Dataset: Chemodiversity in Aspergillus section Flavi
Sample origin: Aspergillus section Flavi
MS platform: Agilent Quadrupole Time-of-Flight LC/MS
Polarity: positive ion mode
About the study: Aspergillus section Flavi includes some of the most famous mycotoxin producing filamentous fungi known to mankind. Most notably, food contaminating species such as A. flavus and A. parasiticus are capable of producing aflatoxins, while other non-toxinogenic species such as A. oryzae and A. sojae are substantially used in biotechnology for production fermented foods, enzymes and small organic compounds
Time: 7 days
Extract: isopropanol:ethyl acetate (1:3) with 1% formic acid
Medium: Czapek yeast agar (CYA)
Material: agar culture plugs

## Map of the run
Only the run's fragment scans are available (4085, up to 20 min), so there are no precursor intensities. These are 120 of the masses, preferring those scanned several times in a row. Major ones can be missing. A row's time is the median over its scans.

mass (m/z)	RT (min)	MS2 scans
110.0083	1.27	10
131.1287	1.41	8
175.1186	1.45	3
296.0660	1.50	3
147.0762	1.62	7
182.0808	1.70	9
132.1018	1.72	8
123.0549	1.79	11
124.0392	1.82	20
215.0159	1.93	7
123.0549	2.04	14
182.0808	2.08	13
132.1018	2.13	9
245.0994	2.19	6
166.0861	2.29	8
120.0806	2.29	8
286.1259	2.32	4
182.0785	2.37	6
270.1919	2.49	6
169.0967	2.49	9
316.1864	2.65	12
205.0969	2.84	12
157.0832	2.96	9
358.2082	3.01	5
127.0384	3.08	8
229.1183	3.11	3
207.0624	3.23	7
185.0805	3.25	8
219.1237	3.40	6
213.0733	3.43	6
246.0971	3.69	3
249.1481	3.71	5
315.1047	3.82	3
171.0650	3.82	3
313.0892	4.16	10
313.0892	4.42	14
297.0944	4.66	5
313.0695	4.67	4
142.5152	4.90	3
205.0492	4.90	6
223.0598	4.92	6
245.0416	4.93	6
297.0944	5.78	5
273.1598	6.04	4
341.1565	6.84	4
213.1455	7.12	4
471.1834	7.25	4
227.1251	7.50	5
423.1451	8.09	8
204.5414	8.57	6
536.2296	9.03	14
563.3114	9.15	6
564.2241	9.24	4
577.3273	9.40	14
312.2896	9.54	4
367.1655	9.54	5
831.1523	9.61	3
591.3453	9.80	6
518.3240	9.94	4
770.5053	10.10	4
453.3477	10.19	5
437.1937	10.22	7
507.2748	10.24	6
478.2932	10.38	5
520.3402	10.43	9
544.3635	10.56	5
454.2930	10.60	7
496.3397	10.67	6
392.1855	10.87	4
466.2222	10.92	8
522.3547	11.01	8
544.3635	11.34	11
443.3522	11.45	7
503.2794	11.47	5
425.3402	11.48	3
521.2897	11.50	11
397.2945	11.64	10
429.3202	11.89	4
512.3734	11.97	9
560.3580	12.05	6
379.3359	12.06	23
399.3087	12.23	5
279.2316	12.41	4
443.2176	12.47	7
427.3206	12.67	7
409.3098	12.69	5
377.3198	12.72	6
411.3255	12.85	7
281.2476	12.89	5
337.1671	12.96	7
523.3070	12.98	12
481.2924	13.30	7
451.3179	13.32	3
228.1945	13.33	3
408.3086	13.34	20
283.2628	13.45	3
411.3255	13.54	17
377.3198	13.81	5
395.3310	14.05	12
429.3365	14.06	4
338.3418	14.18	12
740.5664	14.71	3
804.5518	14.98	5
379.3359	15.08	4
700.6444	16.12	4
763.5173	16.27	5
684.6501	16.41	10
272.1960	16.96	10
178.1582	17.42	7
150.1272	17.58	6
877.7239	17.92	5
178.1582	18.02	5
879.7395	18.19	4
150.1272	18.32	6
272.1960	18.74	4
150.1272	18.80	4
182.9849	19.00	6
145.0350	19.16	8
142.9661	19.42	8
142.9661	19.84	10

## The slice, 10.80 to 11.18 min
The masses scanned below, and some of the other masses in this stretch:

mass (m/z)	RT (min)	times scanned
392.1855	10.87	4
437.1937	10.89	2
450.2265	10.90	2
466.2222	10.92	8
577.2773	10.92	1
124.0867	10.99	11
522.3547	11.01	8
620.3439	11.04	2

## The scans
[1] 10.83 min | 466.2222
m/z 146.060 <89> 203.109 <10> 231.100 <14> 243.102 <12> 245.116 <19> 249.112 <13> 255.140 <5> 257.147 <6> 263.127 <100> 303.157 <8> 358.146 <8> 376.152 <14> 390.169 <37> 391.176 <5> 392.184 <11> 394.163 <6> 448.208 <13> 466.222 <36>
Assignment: C27H32NO6+; most likely C27H31NO6 as [M+H]+. No structure assigned. (p = 0.92).
Assigned peaks: 146.060: C9H8NO+; 231.100: C14H15O3+; 243.102: C15H15O3+; 245.116: C15H17O3+; 249.112: C14H17O4+; 263.127: C15H19O4+; 390.169: C24H24NO4+; 392.184: C24H26NO4+; 394.163: C23H24NO5+; 466.222: C27H32NO6+ precursor

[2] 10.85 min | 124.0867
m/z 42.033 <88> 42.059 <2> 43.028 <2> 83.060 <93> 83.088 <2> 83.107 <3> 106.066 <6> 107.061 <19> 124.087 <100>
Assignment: Composition C6H10N3+; not identified further. (p = 1.00).
Assigned peaks: 42.033: C2H4N+; 83.060: C4H7N2+; 107.061: C6H7N2+; 124.087: C6H10N3+ precursor

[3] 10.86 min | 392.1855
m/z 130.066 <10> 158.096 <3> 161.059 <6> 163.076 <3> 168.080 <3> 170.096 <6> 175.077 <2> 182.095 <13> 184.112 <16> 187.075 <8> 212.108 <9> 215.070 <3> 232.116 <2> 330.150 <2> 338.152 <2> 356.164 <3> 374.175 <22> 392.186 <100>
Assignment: Tentative composition C24H26NO4+. (p = 0.55).
Possible structures for C24H25NO4 [M+H]+ (probability): CC(C)(CO)c1cc2cc(CC(=O)C3(c4ccc5c(c4)OCO5)CC3)ccc2[nH]1 0.10; CN1CCC23c4c5ccc(O)c4OC2C(=O)C(Cc2ccccc2)CC3(O)C1C5 0.04; other 0.86
Assigned peaks: 130.066: C9H8N+; 158.096: C11H12N+; 161.059: C10H9O2+; 163.076: C10H11O2+; 168.080: C12H10N+; 170.096: C12H12N+; 182.095: C13H12N+; 184.112: C13H14N+; 187.075: C12H11O2+; 215.070: C13H11O3+; 338.152: C24H20NO+; 356.164: C24H22NO2+; 374.175: C24H24NO3+; 392.186: C24H26NO4+ precursor

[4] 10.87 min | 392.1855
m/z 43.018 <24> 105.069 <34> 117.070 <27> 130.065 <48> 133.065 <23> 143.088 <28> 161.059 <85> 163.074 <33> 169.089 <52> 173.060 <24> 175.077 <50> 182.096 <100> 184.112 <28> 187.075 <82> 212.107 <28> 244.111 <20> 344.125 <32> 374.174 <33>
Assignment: Tentative composition C24H26NO4+. A better scan would help confirm this. (p = 0.76).
Assigned peaks: 43.018: C2H3O+; 105.069: C8H9+; 117.070: C9H9+; 130.065: C9H8N+; 133.065: C9H9O+; 161.059: C10H9O2+; 163.074: C10H11O2+; 169.089: C12H11N+•; 173.060: C11H9O2+; 182.096: C13H12N+; 184.112: C13H14N+; 187.075: C12H11O2+; 212.107: C14H14NO+; 244.111: C18H14N+; 374.174: C24H24NO3+

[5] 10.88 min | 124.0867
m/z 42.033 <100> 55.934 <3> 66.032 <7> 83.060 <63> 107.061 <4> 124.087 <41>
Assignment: Composition C6H10N3+; not identified further. (p = 1.00).
Assigned peaks: 42.033: C2H4N+; 83.060: C4H7N2+; 107.061: C6H7N2+; 124.087: C6H10N3+ precursor

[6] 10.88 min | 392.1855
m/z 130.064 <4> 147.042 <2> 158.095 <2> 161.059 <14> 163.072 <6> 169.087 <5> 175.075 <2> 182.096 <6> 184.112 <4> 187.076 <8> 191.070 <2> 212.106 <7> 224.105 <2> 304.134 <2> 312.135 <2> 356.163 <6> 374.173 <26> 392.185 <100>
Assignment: Tentative composition C24H26NO4+. (p = 0.79).
Assigned peaks: 130.064: C9H8N+; 161.059: C10H9O2+; 169.087: C12H11N+•; 175.075: C11H11O2+; 182.096: C13H12N+; 184.112: C13H14N+; 187.076: C12H11O2+; 191.070: C11H11O3+; 356.163: C24H22NO2+; 374.173: C24H24NO3+; 392.185: C24H26NO4+ precursor

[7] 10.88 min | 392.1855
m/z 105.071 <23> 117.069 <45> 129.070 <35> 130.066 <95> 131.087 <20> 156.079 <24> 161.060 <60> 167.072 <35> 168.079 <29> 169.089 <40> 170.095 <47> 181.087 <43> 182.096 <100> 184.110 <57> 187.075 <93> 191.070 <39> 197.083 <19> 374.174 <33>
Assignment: Tentative composition C24H26NO4+. (p = 0.55).
Possible structures for C24H25NO4 [M+H]+ (probability): CCOC(=Cc1ccc(OCCn2c(C)ccc2-c2ccccc2)cc1)C(=O)O 0.11; other 0.89
Assigned peaks: 117.069: C9H9+; 129.070: C10H9+; 130.066: C9H8N+; 161.060: C10H9O2+; 167.072: C12H9N+•; 169.089: C12H11N+•; 170.095: C12H12N+; 181.087: C13H11N+•; 182.096: C13H12N+; 187.075: C12H11O2+; 191.070: C11H11O3+; 197.083: C13H11NO+•; 374.174: C24H24NO3+

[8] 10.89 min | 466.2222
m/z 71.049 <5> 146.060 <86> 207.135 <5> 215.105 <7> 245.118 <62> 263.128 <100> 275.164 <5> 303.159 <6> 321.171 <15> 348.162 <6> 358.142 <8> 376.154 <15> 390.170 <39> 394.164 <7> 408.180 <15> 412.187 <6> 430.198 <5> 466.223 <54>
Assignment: C27H32NO6+; most likely C27H31NO6 as [M+H]+. No structure assigned. (p = 0.94).
Assigned peaks: 71.049: C4H7O+; 146.060: C9H8NO+; 263.128: C15H19O4+; 275.164: C17H23O3+; 303.159: C18H23O4+; 321.171: C21H23NO2+•; 376.154: C23H22NO4+; 390.170: C24H24NO4+; 394.164: C23H24NO5+; 408.180: C24H26NO5+; 466.223: C27H32NO6+ precursor

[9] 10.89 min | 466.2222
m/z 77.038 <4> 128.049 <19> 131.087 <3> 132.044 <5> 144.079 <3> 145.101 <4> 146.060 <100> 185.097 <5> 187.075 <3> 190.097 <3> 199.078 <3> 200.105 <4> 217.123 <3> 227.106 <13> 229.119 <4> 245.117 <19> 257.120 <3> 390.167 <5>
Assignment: Tentative composition C27H32NO6+. (p = 0.53).
Assigned peaks: 77.038: C6H5+; 128.049: C9H6N+; 132.044: C8H6NO+; 145.101: C11H13+; 146.060: C9H8NO+; 185.097: C13H13O+; 227.106: C15H15O2+; 245.117: C15H17O3+

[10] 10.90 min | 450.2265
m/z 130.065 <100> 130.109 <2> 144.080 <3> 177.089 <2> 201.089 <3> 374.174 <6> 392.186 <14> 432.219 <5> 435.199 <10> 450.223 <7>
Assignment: C27H32NO5+; most likely C27H31NO5 as [M+H]+. No structure assigned. (p = 0.93).
Possible structures for C27H31NO5 [M+H]+ (probability): CC1(C)OC23CCC4(C)C(O)(C2=CC(=O)C1O3)C(O)CC1Cc2c([nH]c3ccccc23)C14C 0.26; CC(C)(O)C1OC2=CCC3(C)C(O)(C2=CC1=O)C(O)CC1Cc2c([nH]c4ccccc24)C13C 0.09; other 0.65
Assigned peaks: 130.065: C9H8N+; 374.174: C24H24NO3+; 392.186: C24H26NO4+; 450.223: C27H32NO5+ precursor

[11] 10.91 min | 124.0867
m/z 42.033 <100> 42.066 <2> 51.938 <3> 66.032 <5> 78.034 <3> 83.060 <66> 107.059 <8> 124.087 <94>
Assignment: Composition C6H10N3+; not identified further. (p = 1.00).
Assigned peaks: 42.033: C2H4N+; 83.060: C4H7N2+; 107.059: C6H7N2+; 124.087: C6H10N3+ precursor

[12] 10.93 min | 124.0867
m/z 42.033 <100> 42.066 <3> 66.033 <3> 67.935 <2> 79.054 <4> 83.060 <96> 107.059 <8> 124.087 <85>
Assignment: Composition C6H10N3+; not identified further. (p = 1.00).
Assigned peaks: 42.033: C2H4N+; 83.060: C4H7N2+; 107.059: C6H7N2+; 124.087: C6H10N3+ precursor

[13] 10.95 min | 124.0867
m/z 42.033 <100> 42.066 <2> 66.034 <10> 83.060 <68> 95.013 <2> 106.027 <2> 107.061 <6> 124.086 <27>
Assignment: Composition C6H10N3+; not identified further. (p = 0.98).
Assigned peaks: 42.033: C2H4N+; 66.034: C4H4N+; 83.060: C4H7N2+; 107.061: C6H7N2+; 124.086: C6H10N3+ precursor

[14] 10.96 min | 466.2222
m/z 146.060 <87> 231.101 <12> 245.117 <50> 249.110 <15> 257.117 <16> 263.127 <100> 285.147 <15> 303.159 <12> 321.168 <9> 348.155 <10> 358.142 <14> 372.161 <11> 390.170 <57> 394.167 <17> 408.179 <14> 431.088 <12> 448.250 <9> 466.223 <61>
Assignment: C27H32NO6+; most likely C27H31NO6 as [M+H]+. No structure assigned. (p = 0.92).
Assigned peaks: 146.060: C9H8NO+; 231.101: C14H15O3+; 245.117: C15H17O3+; 257.117: C16H17O3+; 263.127: C15H19O4+; 303.159: C18H23O4+; 348.155: C19H24O6+•; 390.170: C24H24NO4+; 408.179: C24H26NO5+; 466.223: C27H32NO6+ precursor

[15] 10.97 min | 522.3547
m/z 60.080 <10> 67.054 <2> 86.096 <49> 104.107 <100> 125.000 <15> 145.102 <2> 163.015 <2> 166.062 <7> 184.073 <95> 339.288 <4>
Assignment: Fragments are those of a lysophosphatidylcholine. Mass fits LPC 18:1, C26H52NO7P, as [M+H]+.
Assigned peaks: 60.080: C3H10N+; 86.096: C5H12N+; 104.107: C5H14NO+; 125.000: C2H6O4P+; 166.062: C5H13NO3P+; 184.073: C5H15NO4P+

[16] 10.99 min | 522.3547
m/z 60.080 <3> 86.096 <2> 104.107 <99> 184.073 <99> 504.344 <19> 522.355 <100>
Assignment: [M+H]+ of LPC 18:1, C26H52NO7P (rule-based lipid annotation).
Assigned peaks: 104.107: C5H14NO+; 184.073: C5H15NO4P+; 504.344: C26H51NO6P+; 522.355: C26H53NO7P+ precursor

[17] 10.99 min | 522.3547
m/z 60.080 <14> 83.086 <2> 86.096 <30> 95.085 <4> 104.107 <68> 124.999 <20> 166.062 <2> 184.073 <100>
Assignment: lysophosphatidylcholine; LPC 18:1; C26H52NO7P; [M+H]+.
Assigned peaks: 60.080: C3H10N+; 86.096: C5H12N+; 95.085: C7H11+; 104.107: C5H14NO+; 124.999: C2H6O4P+; 184.073: C5H15NO4P+

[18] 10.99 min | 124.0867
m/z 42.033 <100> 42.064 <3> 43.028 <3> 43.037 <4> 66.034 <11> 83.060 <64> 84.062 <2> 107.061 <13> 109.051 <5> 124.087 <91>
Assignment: Composition C6H10N3+; not identified further. (p = 1.00).
Assigned peaks: 42.033: C2H4N+; 66.034: C4H4N+; 83.060: C4H7N2+; 107.061: C6H7N2+; 124.087: C6H10N3+ precursor

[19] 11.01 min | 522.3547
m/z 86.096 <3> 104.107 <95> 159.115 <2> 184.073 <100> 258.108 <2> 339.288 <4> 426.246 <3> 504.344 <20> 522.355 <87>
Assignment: Lipid: LPC 18:1 (C26H52NO7P, [M+H]+). The chain is known only by its carbons and double bonds.
Assigned peaks: 104.107: C5H14NO+; 184.073: C5H15NO4P+; 504.344: C26H51NO6P+; 522.355: C26H53NO7P+ precursor

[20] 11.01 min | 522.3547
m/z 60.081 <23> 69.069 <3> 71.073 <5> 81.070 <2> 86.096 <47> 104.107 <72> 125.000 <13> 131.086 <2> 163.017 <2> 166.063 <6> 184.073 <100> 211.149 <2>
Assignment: Lipid: LPC 18:1 (C26H52NO7P, [M+H]+).
Assigned peaks: 60.081: C3H10N+; 86.096: C5H12N+; 104.107: C5H14NO+; 125.000: C2H6O4P+; 166.063: C5H13NO3P+; 184.073: C5H15NO4P+

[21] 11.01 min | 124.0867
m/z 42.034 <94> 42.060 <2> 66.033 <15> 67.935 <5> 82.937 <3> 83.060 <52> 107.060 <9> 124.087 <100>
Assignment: Composition C6H10N3+; not identified further. (p = 1.00).
Assigned peaks: 42.034: C2H4N+; 66.033: C4H4N+; 83.060: C4H7N2+; 107.060: C6H7N2+; 124.087: C6H10N3+ precursor

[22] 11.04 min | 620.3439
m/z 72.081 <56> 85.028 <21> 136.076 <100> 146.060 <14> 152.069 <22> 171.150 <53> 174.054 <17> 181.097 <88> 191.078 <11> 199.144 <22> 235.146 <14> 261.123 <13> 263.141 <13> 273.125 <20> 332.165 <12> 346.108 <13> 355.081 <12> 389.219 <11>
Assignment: Tentative composition C34H46N5O6+. (p = 0.55). Likely class: Carboxylic acids and derivatives.
Assigned peaks: 72.081: C4H10N+; 85.028: C4H5O2+; 136.076: C8H10NO+; 146.060: C9H8NO+; 152.069: C6H8N4O+•; 174.054: C8H6N4O+•; 181.097: C9H13N2O2+; 199.144: C10H19N2O2+; 261.123: C14H17N2O3+; 263.141: C17H17N3+•; 273.125: C18H15N3+•; 332.165: C22H22NO2+

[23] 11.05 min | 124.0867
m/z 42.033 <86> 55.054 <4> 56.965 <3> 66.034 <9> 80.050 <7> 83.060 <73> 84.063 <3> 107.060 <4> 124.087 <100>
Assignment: Composition C6H10N3+; not identified further. (p = 1.00).
Assigned peaks: 42.033: C2H4N+; 55.054: C4H7+; 66.034: C4H4N+; 80.050: C5H6N+; 83.060: C4H7N2+; 107.060: C6H7N2+; 124.087: C6H10N3+ precursor

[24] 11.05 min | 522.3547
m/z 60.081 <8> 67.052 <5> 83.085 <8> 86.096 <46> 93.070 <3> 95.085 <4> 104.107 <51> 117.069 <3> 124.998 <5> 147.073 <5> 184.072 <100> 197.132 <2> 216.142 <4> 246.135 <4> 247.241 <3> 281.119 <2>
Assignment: Level 3: LPC 18:1 | C26H52NO7P | [M+H]+. The chain is known only by its carbons and double bonds.
Assigned peaks: 60.081: C3H10N+; 83.085: C6H11+; 86.096: C5H12N+; 104.107: C5H14NO+; 184.072: C5H15NO4P+

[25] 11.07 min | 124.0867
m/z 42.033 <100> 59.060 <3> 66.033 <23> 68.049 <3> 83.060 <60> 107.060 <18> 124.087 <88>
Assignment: Composition C6H10N3+; not identified further. (p = 1.00).
Assigned peaks: 42.033: C2H4N+; 66.033: C4H4N+; 83.060: C4H7N2+; 107.060: C6H7N2+; 124.087: C6H10N3+ precursor

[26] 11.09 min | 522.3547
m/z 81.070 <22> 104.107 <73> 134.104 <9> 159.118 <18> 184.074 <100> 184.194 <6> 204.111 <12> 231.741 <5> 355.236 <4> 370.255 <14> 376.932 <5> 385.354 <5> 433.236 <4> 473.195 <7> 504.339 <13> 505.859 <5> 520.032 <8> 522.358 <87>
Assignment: Level 3: LPC 18:1 | C26H52NO7P | [M+H]+.
Assigned peaks: 81.070: C6H9+; 104.107: C5H14NO+; 184.074: C5H15NO4P+; 522.358: C26H53NO7P+ precursor

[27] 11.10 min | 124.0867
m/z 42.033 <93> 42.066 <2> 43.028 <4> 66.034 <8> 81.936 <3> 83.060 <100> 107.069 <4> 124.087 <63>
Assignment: Composition C6H10N3+; not identified further. (p = 1.00).
Assigned peaks: 42.033: C2H4N+; 66.034: C4H4N+; 83.060: C4H7N2+; 124.087: C6H10N3+ precursor

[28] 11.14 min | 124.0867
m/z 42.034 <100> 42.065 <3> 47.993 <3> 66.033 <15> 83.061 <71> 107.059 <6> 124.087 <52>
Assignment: Composition C6H10N3+; not identified further. (p = 0.98).
Assigned peaks: 42.034: C2H4N+; 66.033: C4H4N+; 83.061: C4H7N2+; 124.087: C6H10N3+ precursor

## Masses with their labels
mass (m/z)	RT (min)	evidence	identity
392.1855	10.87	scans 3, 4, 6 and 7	tentatively C24H26NO4+
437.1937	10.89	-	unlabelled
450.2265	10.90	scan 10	probably C27H31NO5 [M+H]+
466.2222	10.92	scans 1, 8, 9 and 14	probably C27H31NO6 [M+H]+
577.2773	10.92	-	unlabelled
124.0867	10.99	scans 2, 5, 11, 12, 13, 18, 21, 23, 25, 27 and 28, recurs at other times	C6H10N3+ (perhaps background, or a peak's tail)
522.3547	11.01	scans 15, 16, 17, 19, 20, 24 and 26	LPC 18:1, C26H52NO7P [M+H]+
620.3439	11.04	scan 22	tentatively C34H46N5O6+